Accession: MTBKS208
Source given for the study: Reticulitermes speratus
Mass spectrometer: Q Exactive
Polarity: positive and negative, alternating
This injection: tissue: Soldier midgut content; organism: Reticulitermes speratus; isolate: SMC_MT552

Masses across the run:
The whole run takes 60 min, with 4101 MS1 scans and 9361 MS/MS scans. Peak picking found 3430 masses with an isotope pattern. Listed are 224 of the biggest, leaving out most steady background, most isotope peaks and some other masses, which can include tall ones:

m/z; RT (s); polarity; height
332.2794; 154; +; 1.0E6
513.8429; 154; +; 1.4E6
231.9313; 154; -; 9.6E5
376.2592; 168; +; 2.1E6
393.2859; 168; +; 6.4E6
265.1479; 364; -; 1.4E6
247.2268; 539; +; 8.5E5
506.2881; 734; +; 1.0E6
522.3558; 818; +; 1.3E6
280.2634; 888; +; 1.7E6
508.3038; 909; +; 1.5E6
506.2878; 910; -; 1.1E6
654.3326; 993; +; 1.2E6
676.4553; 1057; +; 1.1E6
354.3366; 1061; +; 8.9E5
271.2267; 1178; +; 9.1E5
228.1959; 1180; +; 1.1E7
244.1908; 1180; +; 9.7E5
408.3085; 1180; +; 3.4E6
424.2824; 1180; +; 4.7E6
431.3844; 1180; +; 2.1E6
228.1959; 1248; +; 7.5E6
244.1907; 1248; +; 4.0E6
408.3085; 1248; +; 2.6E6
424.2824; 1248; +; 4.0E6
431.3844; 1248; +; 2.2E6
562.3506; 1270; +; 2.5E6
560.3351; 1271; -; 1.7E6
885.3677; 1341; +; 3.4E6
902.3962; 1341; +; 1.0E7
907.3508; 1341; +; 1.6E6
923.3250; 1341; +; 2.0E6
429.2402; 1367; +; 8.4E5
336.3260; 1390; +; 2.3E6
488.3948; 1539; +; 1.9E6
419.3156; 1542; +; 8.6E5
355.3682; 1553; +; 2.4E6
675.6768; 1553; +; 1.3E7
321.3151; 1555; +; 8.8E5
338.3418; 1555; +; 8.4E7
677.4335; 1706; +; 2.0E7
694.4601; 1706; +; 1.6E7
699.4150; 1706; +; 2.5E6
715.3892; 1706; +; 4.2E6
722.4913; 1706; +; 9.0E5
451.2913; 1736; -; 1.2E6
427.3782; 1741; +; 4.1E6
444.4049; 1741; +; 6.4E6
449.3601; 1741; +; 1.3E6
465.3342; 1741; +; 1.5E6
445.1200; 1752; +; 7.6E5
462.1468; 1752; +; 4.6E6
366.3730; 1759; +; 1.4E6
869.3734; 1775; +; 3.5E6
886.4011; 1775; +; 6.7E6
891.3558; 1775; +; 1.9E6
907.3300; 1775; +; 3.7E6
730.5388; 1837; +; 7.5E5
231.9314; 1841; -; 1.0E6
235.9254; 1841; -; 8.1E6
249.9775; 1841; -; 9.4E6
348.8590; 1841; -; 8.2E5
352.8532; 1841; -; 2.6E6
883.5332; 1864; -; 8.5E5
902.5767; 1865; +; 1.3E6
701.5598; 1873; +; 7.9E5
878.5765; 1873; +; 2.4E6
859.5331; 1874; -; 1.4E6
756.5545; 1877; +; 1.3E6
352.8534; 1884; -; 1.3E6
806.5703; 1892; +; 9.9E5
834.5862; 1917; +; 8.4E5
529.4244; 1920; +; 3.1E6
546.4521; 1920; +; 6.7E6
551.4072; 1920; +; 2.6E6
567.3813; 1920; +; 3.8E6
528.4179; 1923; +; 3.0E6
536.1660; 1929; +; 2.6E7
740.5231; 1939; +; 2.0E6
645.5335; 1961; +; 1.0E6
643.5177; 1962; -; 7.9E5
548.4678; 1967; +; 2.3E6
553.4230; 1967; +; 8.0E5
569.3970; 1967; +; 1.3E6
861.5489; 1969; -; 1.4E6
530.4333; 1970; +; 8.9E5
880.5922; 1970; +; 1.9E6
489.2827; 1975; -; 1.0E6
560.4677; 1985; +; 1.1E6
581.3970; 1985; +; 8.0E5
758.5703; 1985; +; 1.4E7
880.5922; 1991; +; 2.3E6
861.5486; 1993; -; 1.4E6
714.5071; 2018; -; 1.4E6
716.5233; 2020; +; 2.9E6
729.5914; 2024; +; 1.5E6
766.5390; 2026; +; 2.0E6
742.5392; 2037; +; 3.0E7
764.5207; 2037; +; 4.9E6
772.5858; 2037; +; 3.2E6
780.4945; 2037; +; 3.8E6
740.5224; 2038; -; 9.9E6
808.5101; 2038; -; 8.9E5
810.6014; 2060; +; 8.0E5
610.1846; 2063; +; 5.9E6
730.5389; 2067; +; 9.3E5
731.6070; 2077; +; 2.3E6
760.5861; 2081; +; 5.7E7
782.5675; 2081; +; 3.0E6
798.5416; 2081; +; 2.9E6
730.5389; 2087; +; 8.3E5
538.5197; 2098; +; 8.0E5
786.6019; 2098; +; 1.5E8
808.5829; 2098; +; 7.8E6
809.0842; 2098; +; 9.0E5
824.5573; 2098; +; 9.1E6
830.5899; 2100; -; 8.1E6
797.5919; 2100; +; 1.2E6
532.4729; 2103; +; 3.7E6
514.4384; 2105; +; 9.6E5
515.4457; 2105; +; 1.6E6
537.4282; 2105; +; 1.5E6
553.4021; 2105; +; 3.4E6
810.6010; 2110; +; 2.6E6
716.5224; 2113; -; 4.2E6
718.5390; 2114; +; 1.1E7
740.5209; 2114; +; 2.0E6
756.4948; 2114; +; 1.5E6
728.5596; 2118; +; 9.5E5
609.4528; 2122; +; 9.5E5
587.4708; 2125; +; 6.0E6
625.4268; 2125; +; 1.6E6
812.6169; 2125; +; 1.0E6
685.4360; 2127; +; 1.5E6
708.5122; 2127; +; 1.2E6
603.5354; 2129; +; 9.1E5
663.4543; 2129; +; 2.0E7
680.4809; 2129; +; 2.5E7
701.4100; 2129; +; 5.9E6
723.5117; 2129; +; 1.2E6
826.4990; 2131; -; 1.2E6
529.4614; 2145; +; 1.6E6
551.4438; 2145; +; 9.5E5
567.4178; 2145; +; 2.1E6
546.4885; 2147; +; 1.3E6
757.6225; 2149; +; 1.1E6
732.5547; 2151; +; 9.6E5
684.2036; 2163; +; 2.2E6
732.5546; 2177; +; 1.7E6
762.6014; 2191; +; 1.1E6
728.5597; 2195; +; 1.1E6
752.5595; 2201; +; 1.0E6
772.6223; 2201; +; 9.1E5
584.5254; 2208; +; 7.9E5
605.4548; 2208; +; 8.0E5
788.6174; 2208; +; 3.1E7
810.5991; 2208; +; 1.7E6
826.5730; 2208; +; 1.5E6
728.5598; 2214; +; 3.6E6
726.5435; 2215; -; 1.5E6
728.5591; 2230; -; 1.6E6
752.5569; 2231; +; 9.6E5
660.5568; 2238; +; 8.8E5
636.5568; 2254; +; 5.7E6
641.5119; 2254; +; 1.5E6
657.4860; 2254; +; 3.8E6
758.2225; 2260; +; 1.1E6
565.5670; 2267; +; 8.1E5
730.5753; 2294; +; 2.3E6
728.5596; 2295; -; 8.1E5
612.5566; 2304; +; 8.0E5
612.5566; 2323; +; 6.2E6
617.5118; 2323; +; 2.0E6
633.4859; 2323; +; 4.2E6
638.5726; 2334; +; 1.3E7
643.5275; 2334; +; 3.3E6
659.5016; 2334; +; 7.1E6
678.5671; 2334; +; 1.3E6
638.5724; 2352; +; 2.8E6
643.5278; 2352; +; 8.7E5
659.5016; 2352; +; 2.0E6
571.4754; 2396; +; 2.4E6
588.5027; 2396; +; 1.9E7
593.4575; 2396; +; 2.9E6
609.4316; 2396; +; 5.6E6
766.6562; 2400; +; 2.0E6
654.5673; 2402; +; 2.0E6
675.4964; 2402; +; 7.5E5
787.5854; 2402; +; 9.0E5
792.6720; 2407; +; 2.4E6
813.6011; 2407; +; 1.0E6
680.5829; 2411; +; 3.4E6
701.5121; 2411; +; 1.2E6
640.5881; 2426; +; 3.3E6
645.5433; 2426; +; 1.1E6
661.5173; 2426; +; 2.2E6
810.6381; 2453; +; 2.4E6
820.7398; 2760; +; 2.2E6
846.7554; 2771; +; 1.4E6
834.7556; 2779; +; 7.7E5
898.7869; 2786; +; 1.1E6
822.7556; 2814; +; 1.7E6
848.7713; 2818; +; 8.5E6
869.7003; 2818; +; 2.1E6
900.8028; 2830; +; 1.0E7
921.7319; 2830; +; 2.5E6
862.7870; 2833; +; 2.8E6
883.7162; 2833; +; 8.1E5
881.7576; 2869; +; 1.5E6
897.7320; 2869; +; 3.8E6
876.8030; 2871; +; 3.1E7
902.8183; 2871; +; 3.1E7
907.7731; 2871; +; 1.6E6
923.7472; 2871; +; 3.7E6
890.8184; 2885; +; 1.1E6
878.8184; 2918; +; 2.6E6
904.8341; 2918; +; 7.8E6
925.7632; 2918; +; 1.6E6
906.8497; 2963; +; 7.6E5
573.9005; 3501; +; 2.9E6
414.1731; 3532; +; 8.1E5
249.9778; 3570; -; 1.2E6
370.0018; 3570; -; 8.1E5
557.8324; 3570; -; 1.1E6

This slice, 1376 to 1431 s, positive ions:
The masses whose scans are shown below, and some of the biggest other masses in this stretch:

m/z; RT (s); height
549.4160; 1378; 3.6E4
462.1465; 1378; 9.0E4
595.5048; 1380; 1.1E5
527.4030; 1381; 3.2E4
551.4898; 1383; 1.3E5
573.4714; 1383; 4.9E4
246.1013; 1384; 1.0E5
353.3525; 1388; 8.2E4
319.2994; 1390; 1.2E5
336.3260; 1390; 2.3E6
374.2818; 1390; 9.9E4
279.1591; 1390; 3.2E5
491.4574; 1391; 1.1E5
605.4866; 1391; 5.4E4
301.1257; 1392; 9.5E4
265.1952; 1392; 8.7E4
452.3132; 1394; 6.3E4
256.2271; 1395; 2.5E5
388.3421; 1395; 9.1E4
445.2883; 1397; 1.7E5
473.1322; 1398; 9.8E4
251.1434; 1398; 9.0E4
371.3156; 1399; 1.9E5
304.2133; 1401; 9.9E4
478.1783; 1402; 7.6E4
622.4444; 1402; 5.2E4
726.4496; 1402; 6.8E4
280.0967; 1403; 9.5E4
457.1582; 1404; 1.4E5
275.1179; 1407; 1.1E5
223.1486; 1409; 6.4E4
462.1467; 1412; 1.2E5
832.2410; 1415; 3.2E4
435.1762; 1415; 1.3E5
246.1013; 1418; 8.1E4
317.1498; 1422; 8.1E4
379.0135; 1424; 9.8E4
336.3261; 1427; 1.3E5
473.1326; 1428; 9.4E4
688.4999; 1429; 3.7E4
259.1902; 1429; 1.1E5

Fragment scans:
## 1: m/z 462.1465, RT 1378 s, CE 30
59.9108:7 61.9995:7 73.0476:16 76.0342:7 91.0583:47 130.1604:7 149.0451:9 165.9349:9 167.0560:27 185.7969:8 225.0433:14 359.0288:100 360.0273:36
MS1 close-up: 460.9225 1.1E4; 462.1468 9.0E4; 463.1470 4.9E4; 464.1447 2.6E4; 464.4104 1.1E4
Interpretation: Likely siloxane background ion.

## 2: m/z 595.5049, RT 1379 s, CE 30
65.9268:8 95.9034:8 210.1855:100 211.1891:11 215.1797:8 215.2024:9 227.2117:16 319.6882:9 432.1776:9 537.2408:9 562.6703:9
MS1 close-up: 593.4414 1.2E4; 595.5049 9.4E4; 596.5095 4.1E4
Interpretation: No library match. Candidate ion formulas, none certain: C35H67N2O5+, score 0.21.

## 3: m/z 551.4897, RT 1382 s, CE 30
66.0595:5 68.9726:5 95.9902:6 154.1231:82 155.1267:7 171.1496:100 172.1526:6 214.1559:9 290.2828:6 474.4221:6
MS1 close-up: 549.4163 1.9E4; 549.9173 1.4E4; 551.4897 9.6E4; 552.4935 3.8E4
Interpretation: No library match. Candidate ion formulas, none certain: C32H63N4O3+, score 0.57. Top candidate: [M+H]+ of C32H62N4O3. Under C32H63N4O3+: assigned product ions: 214.1559 C10H20N3O2+, 171.1496 C9H19N2O+, 154.1231 C9H16NO+.

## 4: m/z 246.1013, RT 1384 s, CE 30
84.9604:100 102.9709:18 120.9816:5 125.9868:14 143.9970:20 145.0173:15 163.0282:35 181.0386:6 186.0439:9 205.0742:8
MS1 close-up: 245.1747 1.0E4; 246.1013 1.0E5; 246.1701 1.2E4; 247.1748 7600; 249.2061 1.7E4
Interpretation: Likely calcium adduct ion: CaC9H20NO4+.

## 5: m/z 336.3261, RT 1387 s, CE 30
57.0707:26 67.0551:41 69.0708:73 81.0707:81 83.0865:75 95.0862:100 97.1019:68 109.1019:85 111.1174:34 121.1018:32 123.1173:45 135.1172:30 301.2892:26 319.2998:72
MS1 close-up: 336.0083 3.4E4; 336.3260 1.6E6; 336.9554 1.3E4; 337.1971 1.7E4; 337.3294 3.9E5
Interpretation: Likely formula C22H41NO ([M+H]+, ion C22H42NO+).
Fragment ions: 57.0707: C4H9+; 67.0551: C5H7+; 69.0708: C5H9+; 81.0707: C6H9+; 83.0865: C6H11+; 95.0862: C7H11+; 97.1019: C7H13+; 109.1019: C8H13+; 111.1174: C8H15+; 121.1018: C9H13+; 123.1173: C9H15+; 135.1172: C10H15+; 301.2892: C22H37+ loss of H2O + NH3; 319.2998: C22H39O+ loss of NH3

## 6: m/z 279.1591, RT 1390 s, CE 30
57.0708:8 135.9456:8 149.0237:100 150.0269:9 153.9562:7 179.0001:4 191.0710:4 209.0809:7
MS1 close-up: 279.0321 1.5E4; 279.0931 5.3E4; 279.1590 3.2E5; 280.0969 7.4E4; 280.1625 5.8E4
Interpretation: Likely formula C16H22O4 ([M+H]+, ion C16H23O4+). Class: Benzene and substituted derivatives. A better scan would help confirm this.
Fragment ions: 57.0708: C4H9+; 149.0237: C8H5O3+; 209.0809: C11H13O4+ loss of C5H10

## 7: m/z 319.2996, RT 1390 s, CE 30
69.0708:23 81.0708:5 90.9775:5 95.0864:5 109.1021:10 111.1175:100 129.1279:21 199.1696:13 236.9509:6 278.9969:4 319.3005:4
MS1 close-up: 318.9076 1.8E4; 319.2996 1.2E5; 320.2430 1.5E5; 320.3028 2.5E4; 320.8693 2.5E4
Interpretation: Elutes with scan 5, and the two masses fit one molecule, C22H41NO, as [M+H]+ there and [M+H-NH3]+ here. So this ion is probably C22H39O+.
Fragment ions: 69.0708: C5H9+; 81.0708: C6H9+; 95.0864: C7H11+; 109.1021: C8H13+; 111.1175: C8H15+; 129.1279: C8H17O+; 319.3005: precursor

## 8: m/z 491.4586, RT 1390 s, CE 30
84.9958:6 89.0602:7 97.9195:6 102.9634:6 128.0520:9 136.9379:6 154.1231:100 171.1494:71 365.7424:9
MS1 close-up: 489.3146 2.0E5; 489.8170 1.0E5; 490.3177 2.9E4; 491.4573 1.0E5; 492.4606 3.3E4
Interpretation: Likely formula C31H58N2O2 ([M+H]+, ion C31H59N2O2+).
Fragment ions: 154.1231: C9H16NO+; 171.1494: C9H19N2O+

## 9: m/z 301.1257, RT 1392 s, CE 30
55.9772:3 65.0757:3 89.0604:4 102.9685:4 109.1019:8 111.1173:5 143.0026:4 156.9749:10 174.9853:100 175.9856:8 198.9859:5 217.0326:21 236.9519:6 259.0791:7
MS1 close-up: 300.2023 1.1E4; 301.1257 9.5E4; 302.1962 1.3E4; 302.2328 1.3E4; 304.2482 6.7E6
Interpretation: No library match. Candidate ion formulas, none certain: C18H21O2S+, score 0.53; C12H22NaO7+, score 0.44. Under C18H21O2S+: assigned product ions: 259.0791 C15H15O2S+, 217.0326 C12H9O2S+, 111.1173 C8H15+, 109.1019 C8H13+.

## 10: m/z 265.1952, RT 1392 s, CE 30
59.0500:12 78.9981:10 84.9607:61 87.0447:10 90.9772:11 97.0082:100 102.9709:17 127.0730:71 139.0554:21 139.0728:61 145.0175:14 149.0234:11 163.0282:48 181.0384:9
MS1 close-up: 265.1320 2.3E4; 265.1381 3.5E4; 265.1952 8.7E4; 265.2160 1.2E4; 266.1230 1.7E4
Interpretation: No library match. No formula scored well. The spectrum may be mixed.

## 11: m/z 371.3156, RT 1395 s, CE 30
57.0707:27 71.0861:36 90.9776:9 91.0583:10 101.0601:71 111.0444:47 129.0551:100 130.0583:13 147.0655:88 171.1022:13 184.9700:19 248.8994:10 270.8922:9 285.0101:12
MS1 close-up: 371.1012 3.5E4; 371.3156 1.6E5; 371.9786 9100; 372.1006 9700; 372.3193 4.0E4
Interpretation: [M+H]+ of C22H42O4, probably Di(2-ethylhexyl) adipate, CCCCC(CC)COC(=O)CCCCC(=O)OCC(CC)CCCC. Class: Fatty Acyls.
Structure candidates for C22H42O4 [M+H]+, most likely first: Di(2-ethylhexyl) adipate, CCCCC(CC)COC(=O)CCCCC(=O)OCC(CC)CCCC 0.86; other 0.14
Fragment ions: 57.0707: C4H9+; 71.0861: C5H11+; 101.0601: C5H9O2+; 111.0444: C6H7O2+; 129.0551: C6H9O3+; 147.0655: C6H11O4+; 171.1022: C9H15O3+

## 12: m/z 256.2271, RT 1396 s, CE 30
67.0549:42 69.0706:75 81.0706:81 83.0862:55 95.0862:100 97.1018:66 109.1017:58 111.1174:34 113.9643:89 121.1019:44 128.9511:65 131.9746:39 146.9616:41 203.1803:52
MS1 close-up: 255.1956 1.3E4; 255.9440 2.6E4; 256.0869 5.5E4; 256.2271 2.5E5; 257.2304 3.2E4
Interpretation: Likely formula C15H26O2 ([M+NH4]+, ion C15H30NO2+).
Fragment ions: 67.0549: C5H7+; 69.0706: C5H9+; 81.0706: C6H9+; 83.0862: C6H11+; 95.0862: C7H11+; 97.1018: C7H13+; 109.1017: C8H13+; 111.1174: C8H15+; 121.1019: C9H13+; 203.1803: C15H23+ loss of 2 H2O + NH3

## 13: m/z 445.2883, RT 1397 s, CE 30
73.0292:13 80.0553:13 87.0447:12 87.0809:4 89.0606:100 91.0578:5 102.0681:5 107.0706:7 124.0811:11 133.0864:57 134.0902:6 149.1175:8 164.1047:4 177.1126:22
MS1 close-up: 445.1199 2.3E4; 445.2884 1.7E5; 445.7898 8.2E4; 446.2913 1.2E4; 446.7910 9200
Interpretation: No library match. No formula scored well.

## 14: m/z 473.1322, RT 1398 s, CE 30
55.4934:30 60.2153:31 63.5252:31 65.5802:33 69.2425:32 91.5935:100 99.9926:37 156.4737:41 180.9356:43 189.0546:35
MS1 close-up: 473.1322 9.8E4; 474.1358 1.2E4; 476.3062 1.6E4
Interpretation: Composition C21H26KN2O8+; not identified further. Another ion of the same compound would help confirm this. Much of the strong signal is not assigned to this ion.

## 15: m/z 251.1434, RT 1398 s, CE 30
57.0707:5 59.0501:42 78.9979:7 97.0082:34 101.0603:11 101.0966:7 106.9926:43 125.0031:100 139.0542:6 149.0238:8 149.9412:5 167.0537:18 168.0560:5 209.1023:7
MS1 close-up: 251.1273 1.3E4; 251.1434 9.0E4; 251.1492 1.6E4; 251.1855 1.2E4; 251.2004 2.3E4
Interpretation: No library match. No formula scored well.

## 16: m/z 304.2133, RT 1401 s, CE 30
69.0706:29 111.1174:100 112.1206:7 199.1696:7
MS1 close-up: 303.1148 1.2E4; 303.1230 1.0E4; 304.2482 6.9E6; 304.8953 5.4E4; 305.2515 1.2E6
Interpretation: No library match. No formula scored well. The spectrum may be mixed.

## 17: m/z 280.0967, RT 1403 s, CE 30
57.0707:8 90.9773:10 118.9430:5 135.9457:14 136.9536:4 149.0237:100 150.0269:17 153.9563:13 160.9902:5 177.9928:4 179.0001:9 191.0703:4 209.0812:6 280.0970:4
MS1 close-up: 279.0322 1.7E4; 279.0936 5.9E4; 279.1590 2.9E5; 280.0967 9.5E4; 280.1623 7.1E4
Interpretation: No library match. Candidate ion formulas, none certain: C17H14NO3+, score 0.13.

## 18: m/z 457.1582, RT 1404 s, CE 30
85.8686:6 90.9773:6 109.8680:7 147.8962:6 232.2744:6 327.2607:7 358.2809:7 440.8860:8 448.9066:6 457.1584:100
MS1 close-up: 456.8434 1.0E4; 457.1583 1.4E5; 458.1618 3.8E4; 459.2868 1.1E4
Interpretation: Composition C21H26N2NaO8+; not identified further. Another ion of the same compound would help confirm this.

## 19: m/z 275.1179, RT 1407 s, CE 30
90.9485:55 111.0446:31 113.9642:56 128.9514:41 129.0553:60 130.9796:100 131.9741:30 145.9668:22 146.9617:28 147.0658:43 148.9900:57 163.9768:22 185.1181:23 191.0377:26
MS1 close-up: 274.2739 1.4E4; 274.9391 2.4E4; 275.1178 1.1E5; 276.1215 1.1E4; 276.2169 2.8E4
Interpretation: Likely iron adduct ion: FeC11H25NO3+.

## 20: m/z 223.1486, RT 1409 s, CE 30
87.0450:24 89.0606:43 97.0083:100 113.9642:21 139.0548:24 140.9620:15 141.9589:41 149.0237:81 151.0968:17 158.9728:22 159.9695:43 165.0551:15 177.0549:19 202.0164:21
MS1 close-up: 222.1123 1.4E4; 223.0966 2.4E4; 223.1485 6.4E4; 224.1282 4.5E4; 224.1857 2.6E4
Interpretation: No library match. No formula scored well.

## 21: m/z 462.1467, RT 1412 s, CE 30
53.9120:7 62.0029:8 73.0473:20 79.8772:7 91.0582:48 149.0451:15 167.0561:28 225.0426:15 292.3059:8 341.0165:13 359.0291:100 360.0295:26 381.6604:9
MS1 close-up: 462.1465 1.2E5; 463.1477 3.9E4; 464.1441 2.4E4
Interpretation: Likely siloxane background ion.

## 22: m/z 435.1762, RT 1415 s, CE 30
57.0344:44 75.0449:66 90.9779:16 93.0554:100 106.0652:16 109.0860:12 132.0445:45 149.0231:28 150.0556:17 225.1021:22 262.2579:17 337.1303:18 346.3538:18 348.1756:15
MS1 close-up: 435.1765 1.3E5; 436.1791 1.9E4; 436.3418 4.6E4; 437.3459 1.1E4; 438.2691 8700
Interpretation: Ion formula probably C21H27N2O8+.
Structure candidates for C21H26N2O8 [M+H]+, most likely first: O=C(Nc1ccc(Cc2ccc(NC(=O)OCC(O)CO)cc2)cc1)OCC(O)CO (in silico) 0.18; other 0.82
Fragment ions: 57.0344: C3H5O+; 75.0449: C3H7O2+; 93.0554: C3H9O3+; 106.0652: C7H8N+; 132.0445: C8H6NO+; 149.0231: C8H5O3+; 150.0556: C8H8NO2+; 225.1021: C14H13N2O+

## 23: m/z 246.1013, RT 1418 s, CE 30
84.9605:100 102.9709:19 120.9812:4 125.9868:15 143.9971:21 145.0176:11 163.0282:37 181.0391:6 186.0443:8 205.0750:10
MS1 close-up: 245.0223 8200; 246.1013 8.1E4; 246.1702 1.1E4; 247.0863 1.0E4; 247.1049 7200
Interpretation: Likely calcium adduct ion: CaC9H20NO4+.

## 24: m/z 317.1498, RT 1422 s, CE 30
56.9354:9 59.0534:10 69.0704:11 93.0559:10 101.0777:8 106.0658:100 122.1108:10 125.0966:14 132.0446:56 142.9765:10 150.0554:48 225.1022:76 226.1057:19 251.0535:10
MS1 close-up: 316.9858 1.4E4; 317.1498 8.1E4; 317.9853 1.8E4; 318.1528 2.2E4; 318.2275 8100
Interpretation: Likely formula C17H20N2O4 ([M+H]+, ion C17H21N2O4+).
Structure candidates for C17H20N2O4 [M+H]+, most likely first: Nc1ccc(Cc2ccc(NC(=O)OCC(O)CO)cc2)cc1 (in silico) 0.18; other 0.82
Fragment ions: 69.0704: C5H9+; 93.0559: C3H9O3+; 106.0658: C7H8N+; 125.0966: C8H13O+; 132.0446: C8H6NO+; 150.0554: C8H8NO2+; 225.1022: C14H13N2O+ loss of C3H8O3

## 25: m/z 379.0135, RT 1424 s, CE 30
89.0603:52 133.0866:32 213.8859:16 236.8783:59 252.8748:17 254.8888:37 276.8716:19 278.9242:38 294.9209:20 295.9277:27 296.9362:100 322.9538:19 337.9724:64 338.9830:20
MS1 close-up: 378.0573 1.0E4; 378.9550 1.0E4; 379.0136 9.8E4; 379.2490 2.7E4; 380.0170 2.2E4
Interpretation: Likely inorganic or metal-containing ion.

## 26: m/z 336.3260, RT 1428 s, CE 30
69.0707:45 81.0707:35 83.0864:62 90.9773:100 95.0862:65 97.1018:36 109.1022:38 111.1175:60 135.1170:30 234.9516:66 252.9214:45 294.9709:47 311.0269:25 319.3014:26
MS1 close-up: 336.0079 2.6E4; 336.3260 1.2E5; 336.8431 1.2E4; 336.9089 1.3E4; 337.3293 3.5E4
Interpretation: Ion formula probably C22H42NO+.
Fragment ions: 69.0707: C5H9+; 81.0707: C6H9+; 83.0864: C6H11+; 95.0862: C7H11+; 97.1018: C7H13+; 109.1022: C8H13+; 111.1175: C8H15+; 135.1170: C10H15+; 319.3014: C22H39O+ loss of NH3

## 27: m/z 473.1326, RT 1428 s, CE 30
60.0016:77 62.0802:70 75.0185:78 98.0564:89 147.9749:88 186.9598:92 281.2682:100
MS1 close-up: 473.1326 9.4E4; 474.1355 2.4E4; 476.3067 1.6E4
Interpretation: Composition C21H26KN2O8+; not identified further. Another ion of the same compound would help confirm this. Much of the strong signal is not assigned to this ion.

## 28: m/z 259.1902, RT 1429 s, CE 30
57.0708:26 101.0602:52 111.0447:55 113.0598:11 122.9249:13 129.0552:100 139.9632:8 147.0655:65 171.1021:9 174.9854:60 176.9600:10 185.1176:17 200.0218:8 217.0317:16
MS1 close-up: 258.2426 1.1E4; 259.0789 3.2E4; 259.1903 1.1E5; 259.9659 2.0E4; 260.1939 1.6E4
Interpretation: Tentatively dibutyladipate, CCCCOC(=O)CCCCC(=O)OCCCC (C14H26O4, [M+H]+). Class: Fatty Acyls.
Structure candidates for C14H26O4 [M+H]+, most likely first: dibutyladipate, CCCCOC(=O)CCCCC(=O)OCCCC 0.55; Diisobutyl adipate, CC(C)COC(=O)CCCCC(=O)OCC(C)C 0.19; other 0.26
Fragment ions: 57.0708: C4H9+; 101.0602: C5H9O2+; 111.0447: C6H7O2+; 113.0598: C6H9O2+; 129.0552: C6H9O3+; 147.0655: C6H11O4+; 171.1021: C9H15O3+ loss of C5H12O; 185.1176: C10H17O3+ loss of C4H10O

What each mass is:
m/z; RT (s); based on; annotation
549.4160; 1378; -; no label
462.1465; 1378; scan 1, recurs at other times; probably a siloxane background ion (perhaps background, or a peak's tail)
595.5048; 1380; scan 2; no label
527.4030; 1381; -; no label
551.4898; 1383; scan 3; no label
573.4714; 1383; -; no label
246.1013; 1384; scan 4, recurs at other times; probably a calcium adduct ion (perhaps background, or a peak's tail)
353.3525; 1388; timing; probably [M+NH4]+ of the molecule that gives 336.3260 (C22H41NO)
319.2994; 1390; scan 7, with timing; probably [M+H-NH3]+ of the molecule that gives 336.3260 (C22H41NO)
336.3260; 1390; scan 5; probably C22H41NO [M+H]+
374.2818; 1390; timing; probably [M+K]+ of the molecule that gives 336.3260 (C22H41NO)
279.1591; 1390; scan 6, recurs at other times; probably C16H22O4 [M+H]+ (perhaps background, or a peak's tail)
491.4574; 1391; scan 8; probably C31H58N2O2 [M+H]+
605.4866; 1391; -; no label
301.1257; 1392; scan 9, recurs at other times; no label (perhaps background, or a peak's tail)
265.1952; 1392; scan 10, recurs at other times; no label (perhaps background, or a peak's tail)
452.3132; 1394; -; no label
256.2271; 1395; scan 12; probably C15H26O2 [M+NH4]+
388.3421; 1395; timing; probably [M+NH4]+ of the molecule that gives 371.3156 (likely Di(2-ethylhexyl) adipate), usually a lab contaminant
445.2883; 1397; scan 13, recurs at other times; no label (perhaps background, or a peak's tail)
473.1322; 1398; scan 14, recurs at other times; probably C21H26KN2O8+ (the spectrum may be mixed) (perhaps background, or a peak's tail)
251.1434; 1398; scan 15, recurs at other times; no label (perhaps background, or a peak's tail)
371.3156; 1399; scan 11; likely Di(2-ethylhexyl) adipate, C22H42O4 [M+H]+, usually a lab contaminant
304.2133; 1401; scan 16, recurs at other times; no label (perhaps background, or a peak's tail)
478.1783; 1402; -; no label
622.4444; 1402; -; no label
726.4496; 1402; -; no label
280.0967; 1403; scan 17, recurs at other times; no label (perhaps background, or a peak's tail)
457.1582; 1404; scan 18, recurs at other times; probably C21H26N2NaO8+ (perhaps background, or a peak's tail)
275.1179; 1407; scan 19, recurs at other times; probably an iron adduct ion (perhaps background, or a peak's tail)
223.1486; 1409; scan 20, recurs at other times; no label (perhaps background, or a peak's tail)
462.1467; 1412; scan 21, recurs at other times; probably a siloxane background ion (perhaps background, or a peak's tail)
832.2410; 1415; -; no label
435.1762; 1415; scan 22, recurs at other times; tentatively C21H27N2O8+ (perhaps background, or a peak's tail)
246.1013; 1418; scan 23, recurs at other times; probably a calcium adduct ion (perhaps background, or a peak's tail)
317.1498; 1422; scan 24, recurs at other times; probably C17H20N2O4 [M+H]+ (perhaps background, or a peak's tail)
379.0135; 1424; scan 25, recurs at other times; probably an inorganic or metal-containing ion (perhaps background, or a peak's tail)
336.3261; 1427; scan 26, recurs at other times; tentatively C22H42NO+ (perhaps background, or a peak's tail)
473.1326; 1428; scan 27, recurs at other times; probably C21H26KN2O8+ (the spectrum may be mixed) (perhaps background, or a peak's tail)
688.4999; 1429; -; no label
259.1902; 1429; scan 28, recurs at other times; tentatively dibutyladipate, C14H26O4 [M+H]+, usually a lab contaminant (perhaps background, or a peak's tail)

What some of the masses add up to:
- At 1390 s, 4 masses probably come from one molecule, C22H41NO: 336.3260 [M+H]+, 353.3525 [M+NH4]+, 374.2818 [M+K]+ and 319.2994 [M+H-NH3]+.
- At 1399 s, 2 masses probably come from one molecule, likely Di(2-ethylhexyl) adipate (C22H42O4), usually a lab contaminant: 371.3156 [M+H]+ and 388.3421 [M+NH4]+.